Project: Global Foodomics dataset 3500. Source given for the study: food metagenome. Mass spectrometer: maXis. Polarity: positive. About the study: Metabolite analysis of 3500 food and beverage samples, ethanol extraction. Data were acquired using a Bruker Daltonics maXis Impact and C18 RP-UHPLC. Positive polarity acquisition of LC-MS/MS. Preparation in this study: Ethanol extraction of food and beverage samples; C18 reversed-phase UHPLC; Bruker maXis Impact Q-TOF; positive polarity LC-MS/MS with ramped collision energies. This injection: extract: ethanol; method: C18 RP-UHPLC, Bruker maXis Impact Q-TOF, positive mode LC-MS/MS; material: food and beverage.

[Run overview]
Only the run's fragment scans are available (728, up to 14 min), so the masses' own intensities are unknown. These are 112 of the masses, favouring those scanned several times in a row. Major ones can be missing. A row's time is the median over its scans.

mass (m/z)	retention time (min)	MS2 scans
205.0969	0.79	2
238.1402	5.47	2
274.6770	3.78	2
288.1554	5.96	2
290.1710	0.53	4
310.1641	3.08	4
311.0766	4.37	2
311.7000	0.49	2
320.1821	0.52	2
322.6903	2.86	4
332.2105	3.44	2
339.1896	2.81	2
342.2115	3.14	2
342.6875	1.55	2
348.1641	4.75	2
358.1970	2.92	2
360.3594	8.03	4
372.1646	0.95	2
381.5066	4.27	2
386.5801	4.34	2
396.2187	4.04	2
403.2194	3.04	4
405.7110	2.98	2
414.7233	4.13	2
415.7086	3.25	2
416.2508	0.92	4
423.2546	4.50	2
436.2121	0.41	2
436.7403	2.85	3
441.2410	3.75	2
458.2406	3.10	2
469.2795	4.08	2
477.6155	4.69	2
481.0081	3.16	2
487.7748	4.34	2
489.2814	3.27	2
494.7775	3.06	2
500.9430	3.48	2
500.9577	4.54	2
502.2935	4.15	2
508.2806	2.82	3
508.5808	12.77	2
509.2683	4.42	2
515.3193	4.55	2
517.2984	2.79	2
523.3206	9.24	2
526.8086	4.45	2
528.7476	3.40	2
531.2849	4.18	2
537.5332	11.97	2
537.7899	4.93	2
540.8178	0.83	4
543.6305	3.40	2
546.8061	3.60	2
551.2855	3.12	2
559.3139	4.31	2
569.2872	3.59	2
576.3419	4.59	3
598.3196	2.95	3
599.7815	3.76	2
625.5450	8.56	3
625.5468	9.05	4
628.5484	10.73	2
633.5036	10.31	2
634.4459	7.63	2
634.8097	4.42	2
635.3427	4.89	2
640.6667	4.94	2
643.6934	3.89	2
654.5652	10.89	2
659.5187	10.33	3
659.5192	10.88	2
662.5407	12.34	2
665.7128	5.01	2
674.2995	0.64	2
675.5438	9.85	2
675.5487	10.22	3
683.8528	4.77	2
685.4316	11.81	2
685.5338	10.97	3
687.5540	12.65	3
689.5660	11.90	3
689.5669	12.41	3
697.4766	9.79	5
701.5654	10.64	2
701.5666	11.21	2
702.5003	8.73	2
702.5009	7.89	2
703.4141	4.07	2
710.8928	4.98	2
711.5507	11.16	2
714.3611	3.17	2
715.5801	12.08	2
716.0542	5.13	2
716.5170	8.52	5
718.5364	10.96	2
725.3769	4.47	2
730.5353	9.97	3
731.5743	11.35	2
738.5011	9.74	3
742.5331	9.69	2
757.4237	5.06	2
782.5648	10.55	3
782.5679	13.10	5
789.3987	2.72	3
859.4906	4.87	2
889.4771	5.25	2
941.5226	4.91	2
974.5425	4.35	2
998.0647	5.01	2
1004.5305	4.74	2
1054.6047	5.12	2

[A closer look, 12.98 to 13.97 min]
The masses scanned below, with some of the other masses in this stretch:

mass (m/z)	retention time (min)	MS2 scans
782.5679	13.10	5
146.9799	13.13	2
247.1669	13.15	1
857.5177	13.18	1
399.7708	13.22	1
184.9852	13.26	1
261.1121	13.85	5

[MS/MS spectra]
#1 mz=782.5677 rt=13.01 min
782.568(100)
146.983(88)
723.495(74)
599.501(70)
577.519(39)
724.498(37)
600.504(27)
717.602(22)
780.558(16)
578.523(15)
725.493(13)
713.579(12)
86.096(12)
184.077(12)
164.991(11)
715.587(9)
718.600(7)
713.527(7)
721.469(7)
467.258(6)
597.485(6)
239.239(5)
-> Ion C42H82NNaO8P+, likely [M+Na]+ of C42H82NO8P; structure open. Estimated probability 0.93. Likely class: Glycerophospholipids.
Peak formulas, by exact mass:
- 782.568 C42H82NNaO8P+ (precursor)
- 723.495 C39H73NaO8P+ (loss of C3H9N)
- 184.077 C12H10NO+
- 164.991 C2H7NaO5P+
- 86.096 C5H12N+

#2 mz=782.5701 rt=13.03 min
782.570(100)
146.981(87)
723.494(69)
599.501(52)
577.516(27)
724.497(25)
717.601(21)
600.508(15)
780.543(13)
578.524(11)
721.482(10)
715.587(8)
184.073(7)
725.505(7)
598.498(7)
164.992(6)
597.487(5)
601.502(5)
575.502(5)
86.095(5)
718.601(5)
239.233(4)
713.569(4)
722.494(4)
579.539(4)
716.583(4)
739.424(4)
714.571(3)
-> Ion C42H82NNaO8P+, likely [M+Na]+ of C42H82NO8P; structure open. Estimated probability 0.92. Likely class: Glycerophospholipids.
Peak formulas, by exact mass:
- 782.570 C42H82NNaO8P+ (precursor)
- 725.505 C39H75NaO8P+ (loss of C3H7N)
- 723.494 C39H73NaO8P+ (loss of C3H9N)
- 239.233 C16H31O+
- 164.992 C2H7NaO5P+
- 146.981 C2H5NaO4P+
- 86.095 C5H12N+

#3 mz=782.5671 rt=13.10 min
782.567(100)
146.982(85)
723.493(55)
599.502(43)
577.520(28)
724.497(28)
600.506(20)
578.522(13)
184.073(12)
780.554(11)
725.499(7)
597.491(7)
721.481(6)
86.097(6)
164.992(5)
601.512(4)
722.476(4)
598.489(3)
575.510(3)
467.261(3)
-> Ion C42H82NNaO8P+, likely [M+Na]+ of C42H82NO8P; structure open. Estimated probability 0.94. Likely class: Glycerophospholipids.
Peak formulas, by exact mass:
- 782.567 C42H82NNaO8P+ (precursor)
- 723.493 C39H73NaO8P+ (loss of C3H9N)
- 164.992 C2H7NaO5P+
- 86.097 C5H12N+

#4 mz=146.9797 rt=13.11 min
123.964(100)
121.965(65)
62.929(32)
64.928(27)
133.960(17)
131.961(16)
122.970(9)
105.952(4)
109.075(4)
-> Reads as inorganic or metal-containing ion. Estimated probability 0.80.

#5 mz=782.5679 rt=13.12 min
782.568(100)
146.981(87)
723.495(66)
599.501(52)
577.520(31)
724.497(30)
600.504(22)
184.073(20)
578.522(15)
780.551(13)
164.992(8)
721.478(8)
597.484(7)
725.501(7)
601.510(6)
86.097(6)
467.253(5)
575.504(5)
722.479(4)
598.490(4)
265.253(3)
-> Ion C42H82NNaO8P+, likely [M+Na]+ of C42H82NO8P; structure open. Estimated probability 0.95. Likely class: Glycerophospholipids.
Peak formulas, by exact mass:
- 782.568 C42H82NNaO8P+ (precursor)
- 723.495 C39H73NaO8P+ (loss of C3H9N)
- 467.253 C23H41NaO6P+
- 164.992 C2H7NaO5P+
- 146.981 C2H5NaO4P+
- 86.097 C5H12N+

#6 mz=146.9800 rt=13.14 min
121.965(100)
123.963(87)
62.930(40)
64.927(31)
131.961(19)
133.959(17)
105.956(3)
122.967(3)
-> Reads as inorganic or metal-containing ion. Estimated probability 0.80.

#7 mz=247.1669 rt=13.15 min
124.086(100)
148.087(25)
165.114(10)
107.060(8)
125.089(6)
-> Tentative composition C12H19N6+. Estimated probability 0.74.
Peak formulas, by exact mass:
- 165.114 C8H13N4+ (loss of C4H6N2)
- 148.087 C8H10N3+ (loss of C4H9N3)
- 124.086 C6H10N3+
- 107.060 C6H7N2+

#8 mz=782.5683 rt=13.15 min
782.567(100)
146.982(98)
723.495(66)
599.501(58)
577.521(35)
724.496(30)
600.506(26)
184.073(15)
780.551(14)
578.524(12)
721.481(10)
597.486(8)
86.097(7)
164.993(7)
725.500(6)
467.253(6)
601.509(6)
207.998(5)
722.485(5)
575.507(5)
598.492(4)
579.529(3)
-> Ion C42H82NNaO8P+, likely [M+Na]+ of C42H82NO8P; structure open. Estimated probability 0.95. Likely class: Glycerophospholipids.
Peak formulas, by exact mass:
- 782.567 C42H82NNaO8P+ (precursor)
- 723.495 C39H73NaO8P+ (loss of C3H9N)
- 575.507 C37H67O4+
- 467.253 C23H41NaO6P+
- 86.097 C5H12N+

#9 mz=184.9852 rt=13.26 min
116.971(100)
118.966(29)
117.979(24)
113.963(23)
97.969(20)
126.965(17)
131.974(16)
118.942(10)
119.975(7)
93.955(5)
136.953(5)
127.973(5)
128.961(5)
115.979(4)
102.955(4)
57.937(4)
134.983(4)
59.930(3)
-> Reads as inorganic or metal-containing ion. Estimated probability 0.80.

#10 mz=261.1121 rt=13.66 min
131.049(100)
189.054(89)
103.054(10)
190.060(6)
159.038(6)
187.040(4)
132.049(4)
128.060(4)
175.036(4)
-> Ion C15H17O4+, likely [M+H]+ of C15H16O4; structure open. Estimated probability 0.74. Likely class: Coumarins and derivatives.
Peak formulas, by exact mass:
- 189.054 C11H9O3+ (loss of C4H8O)
- 187.040 C11H7O3+ (loss of C4H10O)
- 131.049 C9H7O+
- 103.054 C8H7+
Chance of each structure:
- Meranzin, COc1ccc2ccc(=O)oc2c1CC(O)C(C)(C)O as [M+H-H2O]+ (13%)
- Isomeranzin, COc1ccc2ccc(=O)oc2c1CC(=O)C(C)C as [M+H]+ (9%)
- Meranzin, COc1ccc2ccc(=O)oc2c1CC1OC1(C)C as [M+H]+ (8%)
- other (70%)

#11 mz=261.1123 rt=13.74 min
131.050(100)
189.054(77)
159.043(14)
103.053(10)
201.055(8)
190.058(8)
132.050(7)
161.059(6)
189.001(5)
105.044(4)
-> Ion C15H17O4+, likely [M+H]+ of C15H16O4; structure open. Estimated probability 0.74.
Peak formulas, by exact mass:
- 201.055 C12H9O3+ (loss of C3H8O)
- 189.054 C11H9O3+ (loss of C4H8O)
- 161.059 C10H9O2+
- 159.043 C10H7O2+
- 131.050 C9H7O+
- 103.053 C8H7+
Chance of each structure:
- Meranzin, COc1ccc2ccc(=O)oc2c1CC(O)C(C)(C)O as [M+H-H2O]+ (13%)
- Isomeranzin, COc1ccc2ccc(=O)oc2c1CC(=O)C(C)C as [M+H]+ (9%)
- Meranzin, COc1ccc2ccc(=O)oc2c1CC1OC1(C)C as [M+H]+ (8%)
- other (70%)

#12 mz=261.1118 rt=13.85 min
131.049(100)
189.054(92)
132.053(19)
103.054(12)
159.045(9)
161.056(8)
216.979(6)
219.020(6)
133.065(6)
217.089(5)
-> Ion C15H17O4+, likely [M+H]+ of C15H16O4; structure open. Estimated probability 0.73.
Peak formulas, by exact mass:
- 189.054 C11H9O3+ (loss of C4H8O)
- 159.045 C10H7O2+
- 133.065 C9H9O+
- 131.049 C9H7O+
- 103.054 C8H7+
Chance of each structure:
- Meranzin, COc1ccc2ccc(=O)oc2c1CC(O)C(C)(C)O as [M+H-H2O]+ (13%)
- Isomeranzin, COc1ccc2ccc(=O)oc2c1CC(=O)C(C)C as [M+H]+ (9%)
- Meranzin, COc1ccc2ccc(=O)oc2c1CC1OC1(C)C as [M+H]+ (8%)
- other (70%)

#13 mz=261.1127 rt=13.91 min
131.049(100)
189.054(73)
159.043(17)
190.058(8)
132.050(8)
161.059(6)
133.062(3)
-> The ion is C15H17O4+. Estimated probability 1.00. Likely class: Coumarins and derivatives.
Peak formulas, by exact mass:
- 189.054 C11H9O3+ (loss of C4H8O)
- 161.059 C10H9O2+
- 159.043 C10H7O2+
- 131.049 C9H7O+

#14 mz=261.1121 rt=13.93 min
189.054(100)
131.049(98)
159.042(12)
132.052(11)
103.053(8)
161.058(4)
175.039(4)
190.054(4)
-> Ion C15H17O4+, likely [M+H]+ of C15H16O4; structure open. Estimated probability 0.74.
Peak formulas, by exact mass:
- 189.054 C11H9O3+ (loss of C4H8O)
- 175.039 C10H7O3+ (loss of C5H10O)
- 161.058 C10H9O2+
- 159.042 C10H7O2+
- 131.049 C9H7O+
- 103.053 C8H7+
Chance of each structure:
- Meranzin, COc1ccc2ccc(=O)oc2c1CC(O)C(C)(C)O as [M+H-H2O]+ (13%)
- Isomeranzin, COc1ccc2ccc(=O)oc2c1CC(=O)C(C)C as [M+H]+ (9%)
- Meranzin, COc1ccc2ccc(=O)oc2c1CC1OC1(C)C as [M+H]+ (8%)
- other (70%)

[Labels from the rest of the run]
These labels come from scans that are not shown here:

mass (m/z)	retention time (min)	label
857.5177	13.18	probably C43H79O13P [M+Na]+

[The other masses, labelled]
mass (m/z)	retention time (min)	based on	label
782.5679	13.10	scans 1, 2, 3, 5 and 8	probably C42H82NO8P [M+Na]+
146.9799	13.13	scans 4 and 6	probably an inorganic or metal-containing ion
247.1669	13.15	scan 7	tentatively C12H19N6+
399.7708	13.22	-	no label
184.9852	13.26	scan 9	probably an inorganic or metal-containing ion
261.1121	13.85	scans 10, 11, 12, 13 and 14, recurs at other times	probably C15H16O4 [M+H]+ (perhaps background, or a peak's tail)